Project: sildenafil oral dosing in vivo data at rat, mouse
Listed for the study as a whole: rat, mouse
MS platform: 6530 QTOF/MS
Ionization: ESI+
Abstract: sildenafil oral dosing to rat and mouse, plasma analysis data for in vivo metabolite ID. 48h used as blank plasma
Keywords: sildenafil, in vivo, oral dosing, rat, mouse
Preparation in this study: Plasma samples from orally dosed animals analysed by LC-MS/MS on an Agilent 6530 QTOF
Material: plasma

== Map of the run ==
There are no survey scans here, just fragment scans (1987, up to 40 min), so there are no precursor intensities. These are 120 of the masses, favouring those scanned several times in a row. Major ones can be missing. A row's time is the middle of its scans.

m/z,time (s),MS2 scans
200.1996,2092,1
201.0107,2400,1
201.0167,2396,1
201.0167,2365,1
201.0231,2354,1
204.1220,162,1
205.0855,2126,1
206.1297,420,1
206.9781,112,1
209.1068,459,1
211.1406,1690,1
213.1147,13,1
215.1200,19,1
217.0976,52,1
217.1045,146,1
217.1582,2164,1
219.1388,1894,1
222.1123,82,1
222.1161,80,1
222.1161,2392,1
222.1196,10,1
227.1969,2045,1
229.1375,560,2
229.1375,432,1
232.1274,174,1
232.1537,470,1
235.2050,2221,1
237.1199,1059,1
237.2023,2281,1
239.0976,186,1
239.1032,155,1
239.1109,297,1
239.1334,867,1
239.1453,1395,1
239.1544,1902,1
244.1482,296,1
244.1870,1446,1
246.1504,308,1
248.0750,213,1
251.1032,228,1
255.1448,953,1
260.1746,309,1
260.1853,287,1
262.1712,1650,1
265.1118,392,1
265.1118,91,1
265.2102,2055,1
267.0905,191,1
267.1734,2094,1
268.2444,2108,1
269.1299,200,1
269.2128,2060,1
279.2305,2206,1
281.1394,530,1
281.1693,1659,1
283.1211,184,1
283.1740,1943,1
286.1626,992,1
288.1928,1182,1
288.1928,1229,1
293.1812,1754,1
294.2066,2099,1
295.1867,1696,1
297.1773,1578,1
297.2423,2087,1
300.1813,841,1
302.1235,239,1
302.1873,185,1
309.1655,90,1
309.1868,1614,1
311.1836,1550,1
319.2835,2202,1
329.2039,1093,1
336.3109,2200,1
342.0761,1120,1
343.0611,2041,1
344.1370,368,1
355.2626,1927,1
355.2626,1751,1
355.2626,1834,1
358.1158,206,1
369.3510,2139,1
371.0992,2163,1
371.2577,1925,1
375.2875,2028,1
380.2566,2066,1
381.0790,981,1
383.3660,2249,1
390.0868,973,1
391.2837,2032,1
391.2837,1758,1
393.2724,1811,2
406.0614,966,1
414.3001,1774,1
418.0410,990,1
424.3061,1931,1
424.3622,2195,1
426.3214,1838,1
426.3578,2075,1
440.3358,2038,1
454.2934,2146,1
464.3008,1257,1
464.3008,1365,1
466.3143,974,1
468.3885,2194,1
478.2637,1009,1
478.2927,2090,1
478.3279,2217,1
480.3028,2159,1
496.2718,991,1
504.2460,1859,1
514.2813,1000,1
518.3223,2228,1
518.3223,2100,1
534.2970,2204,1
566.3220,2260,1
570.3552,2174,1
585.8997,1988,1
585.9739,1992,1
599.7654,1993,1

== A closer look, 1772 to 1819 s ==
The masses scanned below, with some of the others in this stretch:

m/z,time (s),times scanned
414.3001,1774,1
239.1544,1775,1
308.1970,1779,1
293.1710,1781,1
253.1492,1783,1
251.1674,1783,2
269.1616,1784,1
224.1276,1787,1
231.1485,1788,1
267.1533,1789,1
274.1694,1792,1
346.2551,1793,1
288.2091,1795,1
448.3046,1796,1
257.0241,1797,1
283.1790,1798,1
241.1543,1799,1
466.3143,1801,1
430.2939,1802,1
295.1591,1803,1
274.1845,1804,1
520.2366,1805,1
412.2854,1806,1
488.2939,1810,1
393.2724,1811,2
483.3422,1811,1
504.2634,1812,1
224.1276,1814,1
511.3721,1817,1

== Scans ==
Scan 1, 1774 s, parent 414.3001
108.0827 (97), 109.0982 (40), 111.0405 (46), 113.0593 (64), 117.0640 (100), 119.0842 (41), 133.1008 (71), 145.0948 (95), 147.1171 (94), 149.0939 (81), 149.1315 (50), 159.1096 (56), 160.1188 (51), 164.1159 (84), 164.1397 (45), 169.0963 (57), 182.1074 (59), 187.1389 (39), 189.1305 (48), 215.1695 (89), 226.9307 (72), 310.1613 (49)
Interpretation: Tentative composition C26H40NO3+. Some main peaks are unassigned, so the spectrum may be mixed.

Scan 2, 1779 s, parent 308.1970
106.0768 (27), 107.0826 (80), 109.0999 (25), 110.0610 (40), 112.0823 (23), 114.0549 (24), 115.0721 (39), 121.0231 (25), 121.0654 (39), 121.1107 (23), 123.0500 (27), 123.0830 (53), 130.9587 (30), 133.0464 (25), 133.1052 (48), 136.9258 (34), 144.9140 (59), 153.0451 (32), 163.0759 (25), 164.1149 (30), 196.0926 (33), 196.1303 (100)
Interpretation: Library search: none. Formula: undetermined. Low-mass fragments fit 121.0654 C8H9O+, 114.0549 C5H8NO2+.

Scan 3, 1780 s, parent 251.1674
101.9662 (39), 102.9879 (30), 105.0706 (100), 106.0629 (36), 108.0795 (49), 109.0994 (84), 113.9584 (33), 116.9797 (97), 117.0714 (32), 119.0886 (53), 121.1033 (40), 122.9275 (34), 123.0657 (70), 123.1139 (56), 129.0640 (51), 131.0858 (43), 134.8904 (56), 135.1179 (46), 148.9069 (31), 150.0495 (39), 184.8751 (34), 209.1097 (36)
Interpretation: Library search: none. Formula: undetermined.

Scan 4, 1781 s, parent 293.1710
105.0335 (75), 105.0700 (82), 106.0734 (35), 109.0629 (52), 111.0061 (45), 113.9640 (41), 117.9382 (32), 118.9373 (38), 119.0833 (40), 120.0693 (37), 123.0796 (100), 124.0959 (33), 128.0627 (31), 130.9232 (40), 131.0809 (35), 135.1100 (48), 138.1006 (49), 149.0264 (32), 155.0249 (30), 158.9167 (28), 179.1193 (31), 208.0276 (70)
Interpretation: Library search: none. Formula: undetermined. Low-mass fragments fit 131.0809 C5H11N2O2+.

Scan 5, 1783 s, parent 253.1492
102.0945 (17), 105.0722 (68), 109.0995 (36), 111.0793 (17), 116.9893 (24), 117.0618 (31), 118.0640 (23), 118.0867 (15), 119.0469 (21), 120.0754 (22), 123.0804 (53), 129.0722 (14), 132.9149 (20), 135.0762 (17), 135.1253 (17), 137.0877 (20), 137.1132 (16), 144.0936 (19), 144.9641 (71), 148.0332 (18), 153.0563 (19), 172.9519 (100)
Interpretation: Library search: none. Formula: undetermined. Low-mass fragments fit 118.0867 C5H12NO2+.

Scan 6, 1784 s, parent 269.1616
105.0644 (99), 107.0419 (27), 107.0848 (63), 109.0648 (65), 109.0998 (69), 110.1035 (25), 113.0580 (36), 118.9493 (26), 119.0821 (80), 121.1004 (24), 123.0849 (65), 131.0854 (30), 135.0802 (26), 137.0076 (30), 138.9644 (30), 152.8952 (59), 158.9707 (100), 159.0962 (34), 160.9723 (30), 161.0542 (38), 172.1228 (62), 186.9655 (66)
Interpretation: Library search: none. Formula: undetermined. Low-mass fragments fit 131.0854 C10H11+, 121.1004 C9H13+, 109.0648 C7H9O+, 107.0848 C8H11+.

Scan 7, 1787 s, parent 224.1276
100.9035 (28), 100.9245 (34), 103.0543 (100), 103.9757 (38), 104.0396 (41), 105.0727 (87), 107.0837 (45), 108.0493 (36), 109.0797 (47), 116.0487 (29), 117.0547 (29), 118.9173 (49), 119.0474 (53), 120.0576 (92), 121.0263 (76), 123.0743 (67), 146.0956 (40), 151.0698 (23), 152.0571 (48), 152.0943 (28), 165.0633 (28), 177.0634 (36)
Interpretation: Tentative composition C12H18NO3+. Some main peaks are unassigned, so the spectrum may be mixed.

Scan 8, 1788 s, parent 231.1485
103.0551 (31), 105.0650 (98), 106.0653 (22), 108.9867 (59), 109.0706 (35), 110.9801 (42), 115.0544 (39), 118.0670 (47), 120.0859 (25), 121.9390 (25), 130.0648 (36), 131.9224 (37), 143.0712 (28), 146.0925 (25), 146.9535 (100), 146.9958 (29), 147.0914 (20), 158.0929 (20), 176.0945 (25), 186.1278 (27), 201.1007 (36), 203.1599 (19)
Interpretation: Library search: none. Formula: undetermined. Precursor loses CH3NO to 186.1278. Low-mass fragments fit 147.0914 C9H11N2+, 130.0648 C9H8N+, 115.0544 C9H7+, 106.0653 C7H8N+.

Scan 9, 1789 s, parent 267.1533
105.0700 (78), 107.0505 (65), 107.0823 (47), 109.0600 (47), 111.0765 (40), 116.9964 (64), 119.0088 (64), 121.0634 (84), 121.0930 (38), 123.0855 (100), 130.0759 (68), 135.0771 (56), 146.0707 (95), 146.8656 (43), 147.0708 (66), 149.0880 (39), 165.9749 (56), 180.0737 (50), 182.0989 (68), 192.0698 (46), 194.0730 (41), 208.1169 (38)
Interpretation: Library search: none. Formula: undetermined. Low-mass fragments fit 105.0700 C8H9+.

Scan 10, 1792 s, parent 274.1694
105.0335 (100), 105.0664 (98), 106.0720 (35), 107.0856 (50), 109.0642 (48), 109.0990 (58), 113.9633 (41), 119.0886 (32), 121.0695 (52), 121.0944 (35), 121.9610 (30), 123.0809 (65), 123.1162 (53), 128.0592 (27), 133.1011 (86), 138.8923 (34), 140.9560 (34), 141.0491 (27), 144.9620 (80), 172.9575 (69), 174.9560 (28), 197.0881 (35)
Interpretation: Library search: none. Formula: undetermined. Low-mass fragments fit 123.1162 C9H15+, 107.0856 C8H11+.

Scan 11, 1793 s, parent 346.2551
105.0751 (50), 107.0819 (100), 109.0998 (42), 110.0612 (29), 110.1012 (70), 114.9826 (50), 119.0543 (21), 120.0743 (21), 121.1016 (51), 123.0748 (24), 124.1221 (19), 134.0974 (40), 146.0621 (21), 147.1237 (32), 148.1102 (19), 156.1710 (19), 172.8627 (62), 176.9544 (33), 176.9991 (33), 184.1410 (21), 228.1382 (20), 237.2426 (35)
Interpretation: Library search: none. Formula: undetermined. Low-mass fragments fit 147.1237 C5H15N4O+, 121.1016 C9H13+.

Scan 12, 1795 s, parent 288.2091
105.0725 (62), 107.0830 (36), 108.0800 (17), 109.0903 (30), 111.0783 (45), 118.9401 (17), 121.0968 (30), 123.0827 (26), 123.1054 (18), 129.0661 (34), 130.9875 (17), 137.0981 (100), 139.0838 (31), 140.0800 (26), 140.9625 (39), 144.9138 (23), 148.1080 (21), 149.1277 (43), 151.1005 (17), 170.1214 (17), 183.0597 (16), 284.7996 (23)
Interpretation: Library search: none. Formula: undetermined.

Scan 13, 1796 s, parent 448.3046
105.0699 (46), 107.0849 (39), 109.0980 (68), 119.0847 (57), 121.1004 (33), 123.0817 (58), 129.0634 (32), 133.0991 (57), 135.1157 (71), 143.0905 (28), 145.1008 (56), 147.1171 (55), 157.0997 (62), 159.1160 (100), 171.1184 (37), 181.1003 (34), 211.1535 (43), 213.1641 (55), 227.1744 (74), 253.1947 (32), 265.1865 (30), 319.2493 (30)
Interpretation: The ion is C26H42NO5+.

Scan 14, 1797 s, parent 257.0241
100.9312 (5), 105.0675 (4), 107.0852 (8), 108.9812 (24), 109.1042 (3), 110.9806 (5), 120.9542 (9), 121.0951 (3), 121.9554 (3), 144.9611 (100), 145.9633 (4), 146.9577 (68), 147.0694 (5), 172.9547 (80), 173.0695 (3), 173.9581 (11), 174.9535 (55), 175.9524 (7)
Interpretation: Likely inorganic or metal-containing ion.

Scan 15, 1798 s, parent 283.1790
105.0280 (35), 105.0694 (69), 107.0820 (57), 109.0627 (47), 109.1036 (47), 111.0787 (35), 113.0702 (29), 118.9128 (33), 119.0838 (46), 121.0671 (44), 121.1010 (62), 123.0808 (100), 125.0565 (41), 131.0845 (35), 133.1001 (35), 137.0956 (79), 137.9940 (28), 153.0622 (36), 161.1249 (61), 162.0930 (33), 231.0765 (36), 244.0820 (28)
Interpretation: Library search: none. Formula candidates: C18H23N2O+, score 0.08. Low-mass fragments fit 133.1001 C10H13+, 131.0845 C10H11+, 121.1010 C9H13+, 113.0702 C5H9N2O+, 105.0694 C8H9+.

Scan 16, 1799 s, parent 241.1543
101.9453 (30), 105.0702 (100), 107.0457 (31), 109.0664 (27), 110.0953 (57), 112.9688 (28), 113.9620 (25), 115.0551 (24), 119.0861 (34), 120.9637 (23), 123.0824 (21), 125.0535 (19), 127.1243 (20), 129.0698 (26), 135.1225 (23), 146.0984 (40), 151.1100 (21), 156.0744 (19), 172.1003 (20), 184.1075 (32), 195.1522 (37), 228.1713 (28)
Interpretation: The ion is C12H21N2O3+. Some main peaks are unassigned, so the spectrum may be mixed.

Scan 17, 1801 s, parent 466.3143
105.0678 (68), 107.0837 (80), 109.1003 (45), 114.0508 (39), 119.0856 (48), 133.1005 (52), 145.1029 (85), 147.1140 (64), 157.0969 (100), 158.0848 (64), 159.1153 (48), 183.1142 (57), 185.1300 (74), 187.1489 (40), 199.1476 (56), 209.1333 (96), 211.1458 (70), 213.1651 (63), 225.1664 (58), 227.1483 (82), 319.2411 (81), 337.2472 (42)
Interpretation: The ion is C26H44NO6+. Some main peaks are unassigned, so the spectrum may be mixed.

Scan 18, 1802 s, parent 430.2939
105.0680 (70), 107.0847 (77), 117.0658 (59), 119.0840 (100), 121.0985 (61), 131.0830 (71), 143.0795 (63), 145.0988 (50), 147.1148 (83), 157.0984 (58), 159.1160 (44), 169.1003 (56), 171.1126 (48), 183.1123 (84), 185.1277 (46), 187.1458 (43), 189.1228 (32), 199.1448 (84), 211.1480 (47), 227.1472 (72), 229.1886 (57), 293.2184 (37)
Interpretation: The ion is C26H40NO4+. Some main peaks are unassigned, so the spectrum may be mixed.

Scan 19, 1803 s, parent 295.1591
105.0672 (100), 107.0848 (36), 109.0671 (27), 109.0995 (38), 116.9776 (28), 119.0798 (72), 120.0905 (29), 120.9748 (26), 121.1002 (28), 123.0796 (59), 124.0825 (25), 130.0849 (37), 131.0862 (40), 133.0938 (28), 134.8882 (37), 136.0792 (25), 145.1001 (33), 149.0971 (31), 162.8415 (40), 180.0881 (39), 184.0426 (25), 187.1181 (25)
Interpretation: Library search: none. Formula: undetermined.

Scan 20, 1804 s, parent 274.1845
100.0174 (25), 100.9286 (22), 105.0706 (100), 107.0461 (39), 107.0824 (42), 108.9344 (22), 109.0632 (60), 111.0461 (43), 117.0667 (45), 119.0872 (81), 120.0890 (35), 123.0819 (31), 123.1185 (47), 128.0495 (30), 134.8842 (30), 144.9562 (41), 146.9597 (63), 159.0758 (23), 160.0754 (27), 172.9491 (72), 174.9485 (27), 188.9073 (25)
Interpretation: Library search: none. Formula: undetermined.

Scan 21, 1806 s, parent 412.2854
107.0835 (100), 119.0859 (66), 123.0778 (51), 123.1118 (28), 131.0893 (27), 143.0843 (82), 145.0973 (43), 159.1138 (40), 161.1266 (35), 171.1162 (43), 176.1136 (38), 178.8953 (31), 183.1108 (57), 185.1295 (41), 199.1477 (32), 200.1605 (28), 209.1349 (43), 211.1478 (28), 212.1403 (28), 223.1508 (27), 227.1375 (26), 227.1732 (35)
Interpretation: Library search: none. Formula: undetermined. Low-mass fragments fit 171.1162 C13H15+, 143.0843 C11H11+, 119.0859 C9H11+.

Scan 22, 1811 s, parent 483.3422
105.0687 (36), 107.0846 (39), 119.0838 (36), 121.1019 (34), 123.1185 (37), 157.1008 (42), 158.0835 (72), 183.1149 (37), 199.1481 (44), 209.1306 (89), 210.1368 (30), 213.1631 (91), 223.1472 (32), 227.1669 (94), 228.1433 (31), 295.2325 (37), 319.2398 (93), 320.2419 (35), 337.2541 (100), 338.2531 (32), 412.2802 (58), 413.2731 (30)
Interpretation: Tentative composition C26H47N2O6+. This ion alone may not settle the call.
Peak assignments:
- 412.2802 C23H40O6+•
- 338.2531 C16H36NO6+
- 319.2398 C24H31+
- 227.1669 C16H21N+•
- 223.1472 C17H19+
- 213.1631 C16H21+
- 199.1481 C15H19+
- 158.0835 C10H10N2+•
- 157.1008 C12H13+
- 121.1019 C9H13+
- 107.0846 C8H11+
- 105.0687 C8H9+

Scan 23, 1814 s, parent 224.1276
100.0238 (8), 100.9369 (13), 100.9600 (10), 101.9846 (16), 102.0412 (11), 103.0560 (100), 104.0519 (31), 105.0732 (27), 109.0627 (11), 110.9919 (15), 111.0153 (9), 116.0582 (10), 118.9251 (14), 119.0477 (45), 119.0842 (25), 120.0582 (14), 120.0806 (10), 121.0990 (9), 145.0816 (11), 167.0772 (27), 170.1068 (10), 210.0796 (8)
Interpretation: Tentative composition C12H18NO3+. Some main peaks are unassigned, so the spectrum may be mixed.

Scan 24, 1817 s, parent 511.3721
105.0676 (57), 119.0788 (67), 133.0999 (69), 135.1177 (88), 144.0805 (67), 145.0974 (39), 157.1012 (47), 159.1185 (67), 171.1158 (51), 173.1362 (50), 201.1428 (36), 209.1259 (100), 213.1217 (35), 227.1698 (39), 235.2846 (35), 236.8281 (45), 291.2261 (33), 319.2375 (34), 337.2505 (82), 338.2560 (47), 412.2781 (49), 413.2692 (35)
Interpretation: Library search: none. Formula: undetermined. Low-mass fragments fit 171.1158 C13H15+, 157.1012 C12H13+, 144.0805 C10H10N+.

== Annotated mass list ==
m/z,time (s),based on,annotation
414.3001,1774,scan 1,tentatively C26H40NO3+ (the spectrum may be mixed)
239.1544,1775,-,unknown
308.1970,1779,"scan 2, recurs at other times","unknown (perhaps background, or a peak's tail)"
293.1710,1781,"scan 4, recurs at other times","unknown (perhaps background, or a peak's tail)"
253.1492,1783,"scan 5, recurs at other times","unknown (perhaps background, or a peak's tail)"
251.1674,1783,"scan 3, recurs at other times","unknown (perhaps background, or a peak's tail)"
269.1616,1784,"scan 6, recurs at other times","unknown (perhaps background, or a peak's tail)"
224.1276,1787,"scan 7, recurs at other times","tentatively C12H18NO3+ (the spectrum may be mixed) (perhaps background, or a peak's tail)"
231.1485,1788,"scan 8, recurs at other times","unknown (perhaps background, or a peak's tail)"
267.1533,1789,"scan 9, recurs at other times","unknown (perhaps background, or a peak's tail)"
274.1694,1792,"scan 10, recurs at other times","unknown (perhaps background, or a peak's tail)"
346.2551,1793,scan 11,unknown
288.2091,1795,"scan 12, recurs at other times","unknown (perhaps background, or a peak's tail)"
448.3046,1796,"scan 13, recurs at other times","probably C26H42NO5+ (perhaps background, or a peak's tail)"
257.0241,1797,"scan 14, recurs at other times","probably an inorganic or metal-containing ion (perhaps background, or a peak's tail)"
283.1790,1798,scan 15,unknown
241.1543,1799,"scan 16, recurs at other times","probably C12H21N2O3+ (the spectrum may be mixed) (perhaps background, or a peak's tail)"
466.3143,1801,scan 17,probably C26H44NO6+ (the spectrum may be mixed)
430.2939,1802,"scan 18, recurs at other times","probably C26H40NO4+ (the spectrum may be mixed) (perhaps background, or a peak's tail)"
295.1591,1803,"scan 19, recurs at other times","unknown (perhaps background, or a peak's tail)"
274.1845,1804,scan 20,unknown
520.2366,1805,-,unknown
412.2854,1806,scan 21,unknown
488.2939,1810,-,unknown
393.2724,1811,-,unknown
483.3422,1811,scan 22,tentatively C26H47N2O6+
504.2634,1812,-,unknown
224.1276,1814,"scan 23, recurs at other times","tentatively C12H18NO3+ (the spectrum may be mixed) (perhaps background, or a peak's tail)"
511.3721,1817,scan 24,unknown